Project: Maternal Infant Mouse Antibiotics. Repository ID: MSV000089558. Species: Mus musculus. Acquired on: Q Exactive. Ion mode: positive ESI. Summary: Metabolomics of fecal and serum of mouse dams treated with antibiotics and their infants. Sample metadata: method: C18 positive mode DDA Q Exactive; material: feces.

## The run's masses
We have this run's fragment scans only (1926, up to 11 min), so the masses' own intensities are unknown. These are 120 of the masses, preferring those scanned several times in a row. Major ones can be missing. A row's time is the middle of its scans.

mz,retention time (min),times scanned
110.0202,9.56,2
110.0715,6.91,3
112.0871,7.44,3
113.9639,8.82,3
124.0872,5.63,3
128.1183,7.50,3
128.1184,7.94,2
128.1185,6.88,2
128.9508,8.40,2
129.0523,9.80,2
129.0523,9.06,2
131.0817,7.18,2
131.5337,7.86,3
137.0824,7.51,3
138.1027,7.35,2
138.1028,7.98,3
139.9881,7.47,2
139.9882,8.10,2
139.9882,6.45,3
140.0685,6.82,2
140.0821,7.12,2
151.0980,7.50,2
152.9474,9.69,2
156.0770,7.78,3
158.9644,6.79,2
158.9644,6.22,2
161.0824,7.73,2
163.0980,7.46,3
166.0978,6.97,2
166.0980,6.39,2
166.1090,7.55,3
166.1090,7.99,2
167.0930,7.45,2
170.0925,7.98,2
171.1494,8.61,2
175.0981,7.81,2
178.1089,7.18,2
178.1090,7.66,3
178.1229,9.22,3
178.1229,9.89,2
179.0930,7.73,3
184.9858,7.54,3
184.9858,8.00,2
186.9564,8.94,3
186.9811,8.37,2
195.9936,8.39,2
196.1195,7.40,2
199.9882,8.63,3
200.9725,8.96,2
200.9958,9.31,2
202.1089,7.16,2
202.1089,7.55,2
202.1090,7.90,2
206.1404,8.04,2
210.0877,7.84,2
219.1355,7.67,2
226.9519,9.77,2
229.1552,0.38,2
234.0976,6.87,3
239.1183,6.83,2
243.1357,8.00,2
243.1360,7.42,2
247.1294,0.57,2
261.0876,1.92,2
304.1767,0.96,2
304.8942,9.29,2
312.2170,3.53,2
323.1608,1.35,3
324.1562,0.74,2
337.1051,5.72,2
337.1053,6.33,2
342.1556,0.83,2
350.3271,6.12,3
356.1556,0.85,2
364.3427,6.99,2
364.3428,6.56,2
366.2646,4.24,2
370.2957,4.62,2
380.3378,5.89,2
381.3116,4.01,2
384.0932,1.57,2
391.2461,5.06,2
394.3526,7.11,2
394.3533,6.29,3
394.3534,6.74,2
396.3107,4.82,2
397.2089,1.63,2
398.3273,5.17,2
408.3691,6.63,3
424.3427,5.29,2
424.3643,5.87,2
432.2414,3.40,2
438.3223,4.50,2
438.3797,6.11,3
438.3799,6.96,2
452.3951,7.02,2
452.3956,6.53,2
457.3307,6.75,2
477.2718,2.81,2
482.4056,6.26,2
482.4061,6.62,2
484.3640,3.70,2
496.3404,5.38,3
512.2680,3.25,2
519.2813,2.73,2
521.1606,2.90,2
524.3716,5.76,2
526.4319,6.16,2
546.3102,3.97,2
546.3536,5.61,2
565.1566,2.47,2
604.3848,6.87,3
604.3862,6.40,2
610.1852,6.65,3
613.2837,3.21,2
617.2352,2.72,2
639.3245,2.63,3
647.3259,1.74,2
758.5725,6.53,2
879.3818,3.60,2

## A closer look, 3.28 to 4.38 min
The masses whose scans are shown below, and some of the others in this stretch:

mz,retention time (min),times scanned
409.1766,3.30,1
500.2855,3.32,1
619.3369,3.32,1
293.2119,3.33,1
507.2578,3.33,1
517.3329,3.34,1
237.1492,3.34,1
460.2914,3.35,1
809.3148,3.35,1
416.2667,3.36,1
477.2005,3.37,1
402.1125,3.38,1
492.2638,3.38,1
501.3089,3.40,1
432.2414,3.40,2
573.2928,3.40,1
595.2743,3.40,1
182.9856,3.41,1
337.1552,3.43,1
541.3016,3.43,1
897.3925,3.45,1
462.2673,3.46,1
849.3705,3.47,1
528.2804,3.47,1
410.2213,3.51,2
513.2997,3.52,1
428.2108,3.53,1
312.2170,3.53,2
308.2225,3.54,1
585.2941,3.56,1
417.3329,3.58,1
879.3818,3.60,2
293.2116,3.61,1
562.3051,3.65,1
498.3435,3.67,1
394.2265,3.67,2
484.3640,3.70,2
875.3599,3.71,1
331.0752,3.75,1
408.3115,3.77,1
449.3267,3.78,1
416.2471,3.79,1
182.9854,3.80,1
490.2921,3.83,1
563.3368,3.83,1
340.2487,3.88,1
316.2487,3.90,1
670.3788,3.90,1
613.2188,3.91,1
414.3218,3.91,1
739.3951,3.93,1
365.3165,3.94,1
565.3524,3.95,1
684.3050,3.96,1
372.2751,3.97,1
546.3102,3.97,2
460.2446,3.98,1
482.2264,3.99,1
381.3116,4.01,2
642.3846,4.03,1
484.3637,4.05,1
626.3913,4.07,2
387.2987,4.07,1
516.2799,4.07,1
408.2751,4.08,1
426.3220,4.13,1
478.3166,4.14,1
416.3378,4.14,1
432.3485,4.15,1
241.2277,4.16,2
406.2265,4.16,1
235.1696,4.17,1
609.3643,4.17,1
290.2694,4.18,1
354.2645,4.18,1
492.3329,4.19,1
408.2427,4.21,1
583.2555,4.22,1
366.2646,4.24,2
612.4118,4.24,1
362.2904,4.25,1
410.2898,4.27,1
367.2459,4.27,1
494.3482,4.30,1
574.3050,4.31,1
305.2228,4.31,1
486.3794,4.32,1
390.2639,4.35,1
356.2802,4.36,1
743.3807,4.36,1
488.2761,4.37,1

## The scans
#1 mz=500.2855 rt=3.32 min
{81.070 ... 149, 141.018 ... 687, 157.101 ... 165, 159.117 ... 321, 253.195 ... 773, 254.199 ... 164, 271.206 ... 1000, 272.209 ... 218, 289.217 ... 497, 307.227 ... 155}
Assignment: [M+NH4]+ of C25H38O9; a weak lead is 11-beta-hydroxyandrosterone-3-glucuronide, CC12CC(O)C3C(CCC4CC(OC5OC(C(=O)O)C(O)C(O)C5O)CCC43C)C1CCC2=O or something close to it. (p = 0.51). Likely class: Steroids and steroid derivatives.
Peaks: 81.070 = C6H9+; 141.018 = C6H5O4+; 157.101 = C12H13+; 159.117 = C12H15+; 253.195 = C19H25+; 271.206 = C19H27O+; 289.217 = C19H29O2+; 307.227 = C19H31O3+ (C6H11NO6 lost)
Candidates for C25H38O9 [M+NH4]+, with the chance of each: 11-beta-hydroxyandrosterone-3-glucuronide, CC12CC(O)C3C(CCC4CC(OC5OC(C(=O)O)C(O)C(O)C5O)CCC43C)C1CCC2=O, p=0.41; CC12CCC3C(CCC4CC(OC5OC(C(=O)O)C(O)C(O)C5O)CC(O)C43C)C1CCC2=O, p=0.07; none of these, p=0.52

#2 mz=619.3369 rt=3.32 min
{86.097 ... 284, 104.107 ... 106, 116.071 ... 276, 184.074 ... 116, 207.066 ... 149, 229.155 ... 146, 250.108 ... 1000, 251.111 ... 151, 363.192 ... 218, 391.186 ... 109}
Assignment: Low-mass fragments fit 116.071 C5H10NO2+, 104.107 C5H14NO+, 86.097 C5H12N+.

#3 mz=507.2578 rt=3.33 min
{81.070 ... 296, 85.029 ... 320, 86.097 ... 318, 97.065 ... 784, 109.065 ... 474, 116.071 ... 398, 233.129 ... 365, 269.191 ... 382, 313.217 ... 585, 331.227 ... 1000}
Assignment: Low-mass fragments fit 116.071 C5H10NO2+, 109.065 C7H9O+, 97.065 C6H9O+, 86.097 C5H12N+, 85.029 C4H5O2+, 81.070 C6H9+. Often a marker: 86.097 (leucine or isoleucine immonium); isomers are possible.

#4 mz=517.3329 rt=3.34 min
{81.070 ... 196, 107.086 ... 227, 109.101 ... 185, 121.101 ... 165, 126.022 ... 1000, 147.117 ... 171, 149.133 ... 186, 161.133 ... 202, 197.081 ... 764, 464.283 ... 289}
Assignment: Best ion formula, uncertain: C26H49N2O6S+. (p = 0.53).
Peaks: 81.070 = C6H9+; 107.086 = C8H11+; 109.101 = C8H13+; 121.101 = C9H13+; 126.022 = C2H8NO3S+; 147.117 = C11H15+; 149.133 = C11H17+; 161.133 = C12H17+; 197.081 = C10H13O4+; 464.283 = C26H42NO4S+ (2 H2O + NH3 lost)

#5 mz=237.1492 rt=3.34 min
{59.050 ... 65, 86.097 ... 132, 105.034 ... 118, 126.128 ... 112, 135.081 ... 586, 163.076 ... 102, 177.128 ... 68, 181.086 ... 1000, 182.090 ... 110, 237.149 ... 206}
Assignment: Losses from the precursor: C4H8 to 181.086. Low-mass fragments fit 135.081 C9H11O+, 126.128 C8H16N+, 86.097 C5H12N+.

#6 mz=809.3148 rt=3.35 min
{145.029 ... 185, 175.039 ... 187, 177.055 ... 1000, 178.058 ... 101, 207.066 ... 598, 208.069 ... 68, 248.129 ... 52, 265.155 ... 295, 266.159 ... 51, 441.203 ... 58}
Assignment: Best ion formula, uncertain: C41H49N2O15+. (p = 0.85).
Peaks: 145.029 = C9H5O2+; 175.039 = C10H7O3+; 177.055 = C10H9O3+; 207.066 = C11H11O4+; 248.129 = C14H18NO3+; 265.155 = C14H21N2O3+; 441.203 = C24H29N2O6+

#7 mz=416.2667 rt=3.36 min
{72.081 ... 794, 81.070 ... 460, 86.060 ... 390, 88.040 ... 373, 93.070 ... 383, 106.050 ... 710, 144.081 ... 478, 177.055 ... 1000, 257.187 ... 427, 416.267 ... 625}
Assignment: Low-mass fragments fit 144.081 C10H10N+, 106.050 C3H8NO3+, 93.070 C7H9+, 88.040 C3H6NO2+, 86.060 C4H8NO+, 81.070 C6H9+, 72.081 C4H10N+.

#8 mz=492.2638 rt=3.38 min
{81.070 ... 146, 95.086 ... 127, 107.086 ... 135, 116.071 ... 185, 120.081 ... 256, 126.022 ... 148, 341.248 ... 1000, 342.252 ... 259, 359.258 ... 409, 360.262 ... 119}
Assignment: Best ion formula, uncertain: C23H42NO8S+.

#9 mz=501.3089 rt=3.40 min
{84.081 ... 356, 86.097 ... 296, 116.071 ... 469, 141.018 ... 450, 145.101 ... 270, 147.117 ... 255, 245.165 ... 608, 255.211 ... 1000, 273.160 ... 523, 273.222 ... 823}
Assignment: Ion C27H41N4O5+, likely [M+H]+ of C27H40N4O5; structure open. This scan alone may not settle the call. (p = 0.72).
Peaks: 84.081 = C5H10N+; 86.097 = C5H12N+; 116.071 = C5H10NO2+; 141.018 = C6H5O4+; 145.101 = C11H13+; 147.117 = C11H15+; 245.165 = C15H21N2O+; 255.211 = C19H27+; 273.160 = C16H21N2O2+; 273.222 = C19H29O+

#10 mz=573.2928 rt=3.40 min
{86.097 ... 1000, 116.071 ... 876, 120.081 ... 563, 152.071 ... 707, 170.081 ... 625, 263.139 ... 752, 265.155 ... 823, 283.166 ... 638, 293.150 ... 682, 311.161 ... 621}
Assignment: Best ion formula, uncertain: C29H41N4O8+. This ion alone may not settle the call. (p = 0.70).
Peaks: 86.097 = C5H12N+; 116.071 = C5H10NO2+; 120.081 = C8H10N+; 152.071 = C8H10NO2+; 170.081 = C8H12NO3+; 263.139 = C14H19N2O3+; 265.155 = C14H21N2O3+; 283.166 = C14H23N2O4+; 293.150 = C15H21N2O4+; 311.161 = C15H23N2O5+

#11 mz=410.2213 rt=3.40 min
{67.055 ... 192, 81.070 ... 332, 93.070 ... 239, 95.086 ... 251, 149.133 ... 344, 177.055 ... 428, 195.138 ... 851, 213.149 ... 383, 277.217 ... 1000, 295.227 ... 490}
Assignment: Best ion formula, uncertain: C18H36NO7S+. This scan alone may not settle the call. (p = 0.87).
Peaks: 67.055 = C5H7+; 81.070 = C6H9+; 93.070 = C7H9+; 95.086 = C7H11+; 149.133 = C11H17+; 177.055 = C10H9O3+; 195.138 = C12H19O2+; 213.149 = C12H21O3+ (C6H15NO4S lost)

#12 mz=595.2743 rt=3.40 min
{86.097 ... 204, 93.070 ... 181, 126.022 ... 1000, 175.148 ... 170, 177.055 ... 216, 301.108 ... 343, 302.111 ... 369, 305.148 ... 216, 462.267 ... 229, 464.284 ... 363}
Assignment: Best ion formula, uncertain: C29H40N4NaO8+. This scan alone may not settle the call. (p = 0.72).
Peaks: 86.097 = C5H12N+; 93.070 = C7H9+; 175.148 = C13H19+; 177.055 = C10H9O3+; 301.108 = C17H17O5+; 302.111 = C13H17N3NaO4+; 305.148 = C14H22N2NaO4+

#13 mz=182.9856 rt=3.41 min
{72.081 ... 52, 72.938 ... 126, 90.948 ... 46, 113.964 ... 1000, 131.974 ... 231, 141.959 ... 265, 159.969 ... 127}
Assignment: Likely inorganic or metal-containing ion. (p = 0.80)

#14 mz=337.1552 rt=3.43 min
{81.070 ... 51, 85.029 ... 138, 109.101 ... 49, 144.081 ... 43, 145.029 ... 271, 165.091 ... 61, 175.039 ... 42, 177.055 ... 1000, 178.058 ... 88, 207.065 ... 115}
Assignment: Tentatively COc1cc(C=CC(=O)NCCc2c[nH]c3ccccc23)ccc1O (C20H20N2O3, [M+H]+). (p = 0.60).
Peaks: 81.070 = C6H9+; 85.029 = C4H5O2+; 109.101 = C8H13+; 144.081 = C10H10N+ (C10H11NO3 lost); 145.029 = C9H5O2+ (C11H16N2O lost); 165.091 = C10H13O2+ (C10H8N2O lost); 175.039 = C10H7O3+ (C10H14N2 lost); 177.055 = C10H9O3+ (C10H12N2 lost)
Candidates for C20H20N2O3 [M+H]+, with the chance of each: COc1cc(C=CC(=O)NCCc2c[nH]c3ccccc23)ccc1O, p=0.60; none of these, p=0.40

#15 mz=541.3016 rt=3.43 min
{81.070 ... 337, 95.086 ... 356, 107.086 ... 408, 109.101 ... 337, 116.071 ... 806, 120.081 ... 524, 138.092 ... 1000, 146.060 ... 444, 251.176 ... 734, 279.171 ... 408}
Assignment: Best ion formula, uncertain: C29H41N4O6+. This scan alone may not settle the call. (p = 0.72).
Peaks: 81.070 = C6H9+; 95.086 = C7H11+; 107.086 = C8H11+; 109.101 = C8H13+; 116.071 = C5H10NO2+; 120.081 = C8H10N+; 138.092 = C8H12NO+; 146.060 = C9H8NO+; 251.176 = C14H23N2O2+; 279.171 = C15H23N2O3+

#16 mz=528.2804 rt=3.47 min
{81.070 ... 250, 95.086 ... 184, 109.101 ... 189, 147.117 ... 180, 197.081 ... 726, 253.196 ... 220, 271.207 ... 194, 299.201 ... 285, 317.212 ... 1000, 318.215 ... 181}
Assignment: Low-mass fragments fit 147.117 C11H15+, 109.101 C8H13+, 95.086 C7H11+, 81.070 C6H9+.

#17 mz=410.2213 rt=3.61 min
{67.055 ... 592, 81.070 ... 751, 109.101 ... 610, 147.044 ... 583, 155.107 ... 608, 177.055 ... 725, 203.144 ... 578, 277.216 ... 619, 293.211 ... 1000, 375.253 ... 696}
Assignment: Tentative formulas, best first: C21H33ClN3O3+ 0.11. Low-mass fragments fit 155.107 C9H15O2+, 109.101 C8H13+, 81.070 C6H9+, 67.055 C5H7+.

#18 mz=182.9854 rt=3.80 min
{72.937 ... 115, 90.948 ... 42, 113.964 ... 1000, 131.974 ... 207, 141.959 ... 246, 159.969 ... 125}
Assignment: Likely inorganic or metal-containing ion. (p = 0.80)

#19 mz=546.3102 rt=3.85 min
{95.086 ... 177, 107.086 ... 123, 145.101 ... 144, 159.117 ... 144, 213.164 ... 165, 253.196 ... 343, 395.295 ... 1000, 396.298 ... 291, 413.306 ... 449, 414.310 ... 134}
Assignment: Ion C27H48NO8S+, likely [M+NH4]+ of C27H44O8S; structure open.

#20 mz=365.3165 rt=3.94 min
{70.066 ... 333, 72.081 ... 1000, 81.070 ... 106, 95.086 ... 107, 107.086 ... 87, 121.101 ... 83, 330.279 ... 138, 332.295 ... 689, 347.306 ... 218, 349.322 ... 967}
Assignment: Best ion formula, uncertain: C22H41N2O2+. (p = 0.78).
Peaks: 70.066 = C4H8N+; 72.081 = C4H10N+; 81.070 = C6H9+; 95.086 = C7H11+; 107.086 = C8H11+; 121.101 = C9H13+; 330.279 = C22H36NO+ (H2O + NH3 lost); 347.306 = C22H39N2O+ (H2O lost)

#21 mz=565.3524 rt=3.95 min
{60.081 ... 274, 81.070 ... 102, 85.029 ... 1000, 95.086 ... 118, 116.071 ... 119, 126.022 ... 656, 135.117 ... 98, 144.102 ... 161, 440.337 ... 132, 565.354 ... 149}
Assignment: Ion C27H53N2O8S+, likely [M+H]+ of C27H52N2O8S; structure open. (p = 0.93). Likely class: Fatty Acyls.
Peaks: 60.081 = C3H10N+; 81.070 = C6H9+; 85.029 = C4H5O2+; 95.086 = C7H11+; 116.071 = C5H10NO2+; 126.022 = C2H8NO3S+; 135.117 = C10H15+; 144.102 = C7H14NO2+; 440.337 = C25H46NO5+ (C2H7NO3S lost); 565.354 = precursor
Candidates for C27H52N2O8S [M+H]+, with the chance of each: C[N+](C)(C)CC(CC(=O)[O-])OC(=O)CCCCCCCCCCCCCCCCC(=O)NCCS(=O)(=O)O (in silico), p=0.22; none of these, p=0.78

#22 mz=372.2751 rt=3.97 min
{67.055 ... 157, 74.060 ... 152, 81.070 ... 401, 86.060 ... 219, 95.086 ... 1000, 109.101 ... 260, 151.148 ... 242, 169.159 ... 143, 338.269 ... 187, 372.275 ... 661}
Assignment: Ion C20H38NO5+, likely [M+H]+ of C20H37NO5; structure open. (p = 0.78).
Peaks: 67.055 = C5H7+; 74.060 = C3H8NO+; 81.070 = C6H9+; 86.060 = C4H8NO+; 95.086 = C7H11+; 109.101 = C8H13+; 151.148 = C11H19+; 169.159 = C11H21O+; 372.275 = precursor

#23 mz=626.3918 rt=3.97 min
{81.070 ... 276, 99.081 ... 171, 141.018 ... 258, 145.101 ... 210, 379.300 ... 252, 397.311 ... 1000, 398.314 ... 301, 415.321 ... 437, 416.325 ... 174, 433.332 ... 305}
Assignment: Best ion formula, uncertain: C33H56NO10+. (p = 0.70).
Peaks: 81.070 = C6H9+; 99.081 = C6H11O+; 141.018 = C6H5O4+; 145.101 = C11H13+; 397.311 = C27H41O2+; 415.321 = C27H43O3+; 433.332 = C27H45O4+ (C6H11NO6 lost)

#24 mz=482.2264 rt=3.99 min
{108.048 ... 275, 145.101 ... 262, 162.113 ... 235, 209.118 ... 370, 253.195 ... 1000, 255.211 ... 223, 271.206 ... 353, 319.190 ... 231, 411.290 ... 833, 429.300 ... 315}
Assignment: Ion C24H33N3NaO6+, likely [M+Na]+ of C24H33N3O6; structure open. (p = 0.90). Likely class: Carboxylic acids and derivatives. This ion alone may not settle the call.
Peaks: 145.101 = C11H13+; 162.113 = C7H16NO3+; 209.118 = C12H17O3+; 253.195 = C19H25+; 255.211 = C19H27+; 271.206 = C19H27O+; 319.190 = C19H27O4+ (C5H6N3NaO2 lost)

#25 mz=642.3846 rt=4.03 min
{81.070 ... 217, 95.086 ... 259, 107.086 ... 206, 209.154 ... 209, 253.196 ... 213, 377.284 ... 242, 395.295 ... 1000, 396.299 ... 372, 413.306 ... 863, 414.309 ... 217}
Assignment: Best ion formula, uncertain: C33H56NO11+. This scan alone may not settle the call. (p = 0.69).
Peaks: 81.070 = C6H9+; 95.086 = C7H11+; 107.086 = C8H11+; 209.154 = C13H21O2+; 253.196 = C19H25+; 413.306 = C27H41O3+

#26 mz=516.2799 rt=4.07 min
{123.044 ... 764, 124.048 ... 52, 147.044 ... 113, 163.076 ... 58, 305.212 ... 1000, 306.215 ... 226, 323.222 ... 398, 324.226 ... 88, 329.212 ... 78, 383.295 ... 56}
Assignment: Ion C25H42NO10+, likely [M+NH4]+ of C25H38O10; structure open. (p = 0.95).
Peaks: 123.044 = C7H7O2+; 147.044 = C9H7O2+; 163.076 = C10H11O2+; 305.212 = C19H29O3+; 323.222 = C19H31O4+ (C6H11NO6 lost)

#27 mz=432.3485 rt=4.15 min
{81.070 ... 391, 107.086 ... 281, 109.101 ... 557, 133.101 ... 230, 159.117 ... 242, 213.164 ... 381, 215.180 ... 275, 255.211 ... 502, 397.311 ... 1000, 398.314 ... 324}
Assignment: The ion is C27H46NO3+. (p = 0.98). Likely class: Steroids and steroid derivatives.
Peaks: 81.070 = C6H9+; 107.086 = C8H11+; 109.101 = C8H13+; 133.101 = C10H13+; 159.117 = C12H15+; 213.164 = C16H21+; 215.180 = C16H23+; 255.211 = C19H27+ (C8H19NO3 lost); 397.311 = C27H41O2+ (H2O + NH3 lost)

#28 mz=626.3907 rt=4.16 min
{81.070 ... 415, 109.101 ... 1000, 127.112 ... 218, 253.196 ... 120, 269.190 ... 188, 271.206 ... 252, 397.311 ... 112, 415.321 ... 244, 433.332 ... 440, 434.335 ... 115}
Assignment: Ion C33H56NO10+, likely [M+NH4]+ of C33H52O10; structure open. (p = 0.99).
Peaks: 81.070 = C6H9+; 109.101 = C8H13+; 127.112 = C8H15O+; 253.196 = C19H25+; 269.190 = C19H25O+; 271.206 = C19H27O+; 397.311 = C27H41O2+; 415.321 = C27H43O3+; 433.332 = C27H45O4+ (C6H11NO6 lost)

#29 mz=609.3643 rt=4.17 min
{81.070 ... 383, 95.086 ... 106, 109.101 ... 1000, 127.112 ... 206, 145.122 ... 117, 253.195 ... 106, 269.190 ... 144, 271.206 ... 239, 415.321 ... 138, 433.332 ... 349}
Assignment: The ion is C33H53O10+. (p = 0.95). Likely class: Steroids and steroid derivatives.
Peaks: 81.070 = C6H9+; 95.086 = C7H11+; 109.101 = C8H13+; 127.112 = C8H15O+; 145.122 = C8H17O2+; 253.195 = C19H25+; 269.190 = C19H25O+; 271.206 = C19H27O+; 415.321 = C27H43O3+ (C6H10O7 lost); 433.332 = C27H45O4+ (C6H8O6 lost)

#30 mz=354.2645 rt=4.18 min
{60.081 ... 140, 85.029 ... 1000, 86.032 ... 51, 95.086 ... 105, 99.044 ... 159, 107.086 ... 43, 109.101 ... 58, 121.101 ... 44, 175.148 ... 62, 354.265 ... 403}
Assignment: acylcarnitine; CAR 13:2; C20H35NO4; [M+H]+. The chain is known only by its carbons and double bonds.
Peaks: 60.081 = C3H10N+; 85.029 = C4H5O2+; 95.086 = C7H11+; 99.044 = C5H7O2+; 107.086 = C8H11+; 109.101 = C8H13+; 121.101 = C9H13+; 175.148 = C13H19+ (C7H17NO4 lost); 354.265 = precursor

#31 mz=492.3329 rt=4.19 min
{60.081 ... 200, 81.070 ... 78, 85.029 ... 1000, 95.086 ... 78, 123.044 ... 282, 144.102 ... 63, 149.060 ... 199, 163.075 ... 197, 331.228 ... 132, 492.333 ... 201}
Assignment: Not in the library, but it fragments like CAR 20:4 offset by +43.9898 = +CO2. Formula C28H45NO6, [M+H]+. The link is tentative.
Peaks: 60.081 = C3H10N+; 81.070 = C6H9+; 85.029 = C4H5O2+; 95.086 = C7H11+; 123.044 = C7H7O2+; 144.102 = C7H14NO2+; 149.060 = C9H9O2+; 163.075 = C10H11O2+; 492.333 = precursor

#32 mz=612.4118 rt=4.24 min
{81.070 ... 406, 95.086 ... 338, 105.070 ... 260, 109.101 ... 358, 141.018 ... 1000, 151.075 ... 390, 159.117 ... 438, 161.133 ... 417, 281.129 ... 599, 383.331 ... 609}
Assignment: The ion is C33H58NO9+. This ion alone may not settle the call. (p = 0.91).
Peaks: 81.070 = C6H9+; 95.086 = C7H11+; 105.070 = C8H9+; 109.101 = C8H13+; 141.018 = C6H5O4+; 151.075 = C9H11O2+; 159.117 = C12H15+; 161.133 = C12H17+; 383.331 = C27H43O+

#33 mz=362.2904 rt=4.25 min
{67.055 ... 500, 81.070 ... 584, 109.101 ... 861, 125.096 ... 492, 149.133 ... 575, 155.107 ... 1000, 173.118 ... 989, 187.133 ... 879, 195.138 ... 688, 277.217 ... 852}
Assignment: The ion is C19H40NO5+. (p = 1.00). Likely class: Fatty Acyls.
Peaks: 67.055 = C5H7+; 81.070 = C6H9+; 109.101 = C8H13+; 125.096 = C8H13O+; 149.133 = C11H17+; 155.107 = C9H15O2+; 173.118 = C9H17O3+ (C10H23NO2 lost); 187.133 = C10H19O3+ (C9H21NO2 lost); 195.138 = C12H19O2+; 277.217 = C18H29O2+

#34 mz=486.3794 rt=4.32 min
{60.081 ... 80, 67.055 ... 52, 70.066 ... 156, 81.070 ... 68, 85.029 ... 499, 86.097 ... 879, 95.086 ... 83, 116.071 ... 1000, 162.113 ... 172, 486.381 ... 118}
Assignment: [M+H]+ of CAR 20:1;O2, C27H51NO6 (rule-based lipid annotation).
Peaks: 60.081 = C3H10N+; 67.055 = C5H7+; 70.066 = C4H8N+; 81.070 = C6H9+; 85.029 = C4H5O2+; 86.097 = C5H12N+; 95.086 = C7H11+; 116.071 = C5H10NO2+; 162.113 = C7H16NO3+; 486.381 = precursor

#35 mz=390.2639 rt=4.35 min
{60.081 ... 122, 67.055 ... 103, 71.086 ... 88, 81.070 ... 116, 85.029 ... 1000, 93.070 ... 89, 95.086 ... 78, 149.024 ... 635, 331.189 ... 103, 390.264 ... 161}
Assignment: Tentatively the lipid CAR 16:5 (C23H35NO4, [M+H]+). (p = 0.71).
Peaks: 60.081 = C3H10N+; 67.055 = C5H7+; 71.086 = C5H11+; 81.070 = C6H9+; 85.029 = C4H5O2+; 93.070 = C7H9+; 95.086 = C7H11+; 149.024 = C8H5O3+; 390.264 = precursor

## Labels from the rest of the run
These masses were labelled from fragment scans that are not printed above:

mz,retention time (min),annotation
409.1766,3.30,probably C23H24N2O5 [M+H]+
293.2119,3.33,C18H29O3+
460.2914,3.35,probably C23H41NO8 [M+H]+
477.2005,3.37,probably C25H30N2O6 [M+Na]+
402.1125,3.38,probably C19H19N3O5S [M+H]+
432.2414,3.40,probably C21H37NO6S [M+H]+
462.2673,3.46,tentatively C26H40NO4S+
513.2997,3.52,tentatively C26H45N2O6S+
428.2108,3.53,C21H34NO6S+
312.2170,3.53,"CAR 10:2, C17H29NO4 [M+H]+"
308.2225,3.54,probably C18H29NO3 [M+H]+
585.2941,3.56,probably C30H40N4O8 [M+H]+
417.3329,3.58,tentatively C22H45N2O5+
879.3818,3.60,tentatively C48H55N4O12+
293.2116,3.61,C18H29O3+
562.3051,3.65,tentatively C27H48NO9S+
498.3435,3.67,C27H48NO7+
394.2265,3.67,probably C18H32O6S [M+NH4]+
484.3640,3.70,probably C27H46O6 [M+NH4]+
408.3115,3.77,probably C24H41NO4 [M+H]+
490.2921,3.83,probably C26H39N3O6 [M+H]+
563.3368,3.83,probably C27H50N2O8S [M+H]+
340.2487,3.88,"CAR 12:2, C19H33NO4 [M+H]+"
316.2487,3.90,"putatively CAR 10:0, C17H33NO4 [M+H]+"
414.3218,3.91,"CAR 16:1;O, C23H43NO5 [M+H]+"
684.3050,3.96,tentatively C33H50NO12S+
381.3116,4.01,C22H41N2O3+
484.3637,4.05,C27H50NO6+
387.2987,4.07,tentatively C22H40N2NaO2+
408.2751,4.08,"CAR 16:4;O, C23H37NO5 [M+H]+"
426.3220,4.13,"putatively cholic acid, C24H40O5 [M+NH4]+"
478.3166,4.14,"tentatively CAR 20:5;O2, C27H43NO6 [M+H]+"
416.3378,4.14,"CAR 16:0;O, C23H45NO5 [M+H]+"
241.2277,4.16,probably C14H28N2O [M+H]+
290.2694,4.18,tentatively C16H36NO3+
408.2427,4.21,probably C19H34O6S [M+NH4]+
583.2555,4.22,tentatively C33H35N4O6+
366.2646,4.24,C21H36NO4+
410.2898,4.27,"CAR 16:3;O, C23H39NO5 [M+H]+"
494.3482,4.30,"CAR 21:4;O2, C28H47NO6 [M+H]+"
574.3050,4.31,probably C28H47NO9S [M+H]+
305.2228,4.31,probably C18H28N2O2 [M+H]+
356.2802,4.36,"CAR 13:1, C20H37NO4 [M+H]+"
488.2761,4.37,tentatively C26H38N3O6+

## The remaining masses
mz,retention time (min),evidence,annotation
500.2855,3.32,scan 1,"tentatively 11-beta-hydroxyandrosterone-3-glucuronide or an isomer, C25H38O9 [M+NH4]+"
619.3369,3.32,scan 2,unlabelled
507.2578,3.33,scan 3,unlabelled
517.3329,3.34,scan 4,tentatively C26H49N2O6S+
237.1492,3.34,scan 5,unlabelled
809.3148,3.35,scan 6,tentatively C41H49N2O15+
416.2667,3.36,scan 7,unlabelled
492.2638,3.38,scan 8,tentatively C23H42NO8S+
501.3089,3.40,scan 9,probably C27H40N4O5 [M+H]+
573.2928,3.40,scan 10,tentatively C29H41N4O8+
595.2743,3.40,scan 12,tentatively C29H40N4NaO8+
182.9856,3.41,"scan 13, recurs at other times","probably an inorganic or metal-containing ion (perhaps background, or a peak's tail)"
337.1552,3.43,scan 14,"tentatively COc1cc(C=CC(=O)NCCc2c[nH]c3ccccc23)ccc1O, C20H20N2O3 [M+H]+"
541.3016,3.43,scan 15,tentatively C29H41N4O6+
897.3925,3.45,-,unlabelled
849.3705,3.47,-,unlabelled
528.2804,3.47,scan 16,unlabelled
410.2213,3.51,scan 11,tentatively C18H36NO7S+
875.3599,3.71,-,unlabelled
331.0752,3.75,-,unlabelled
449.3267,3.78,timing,probably [M+H-H2O]+ of the molecule that gives 484.3640 (C27H46O6)
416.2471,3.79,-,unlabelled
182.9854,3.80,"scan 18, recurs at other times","probably an inorganic or metal-containing ion (perhaps background, or a peak's tail)"
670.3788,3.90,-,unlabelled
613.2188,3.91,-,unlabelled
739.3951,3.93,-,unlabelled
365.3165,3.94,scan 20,tentatively C22H41N2O2+
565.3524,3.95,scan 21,probably C27H52N2O8S [M+H]+
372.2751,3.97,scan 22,probably C20H37NO5 [M+H]+
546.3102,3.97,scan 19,probably C27H44O8S [M+NH4]+
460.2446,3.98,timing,probably [M+H]+ of the molecule that gives 482.2264 (C24H33N3O6)
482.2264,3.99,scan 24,probably C24H33N3O6 [M+Na]+
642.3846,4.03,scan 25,tentatively C33H56NO11+
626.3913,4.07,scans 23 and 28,probably C33H52O10 [M+NH4]+
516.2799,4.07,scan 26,probably C25H38O10 [M+NH4]+
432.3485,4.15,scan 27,C27H46NO3+
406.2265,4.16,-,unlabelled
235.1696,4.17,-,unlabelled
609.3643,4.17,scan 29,C33H53O10+
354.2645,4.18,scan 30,"CAR 13:2, C20H35NO4 [M+H]+"
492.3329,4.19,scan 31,probably C28H45NO6 [M+H]+
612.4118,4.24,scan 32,probably C33H58NO9+
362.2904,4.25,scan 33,C19H40NO5+
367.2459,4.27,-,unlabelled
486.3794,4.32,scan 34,"CAR 20:1;O2, C27H51NO6 [M+H]+"
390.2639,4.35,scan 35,"tentatively CAR 16:5, C23H35NO4 [M+H]+"
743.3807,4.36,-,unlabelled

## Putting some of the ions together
- At 3.70 min, 2 masses probably come from one molecule, C27H46O6: 484.3640 [M+NH4]+ and 449.3267 [M+H-H2O]+.
- At 3.99 min, 2 masses probably come from one molecule, C24H33N3O6: 482.2264 [M+Na]+ and 460.2446 [M+H]+.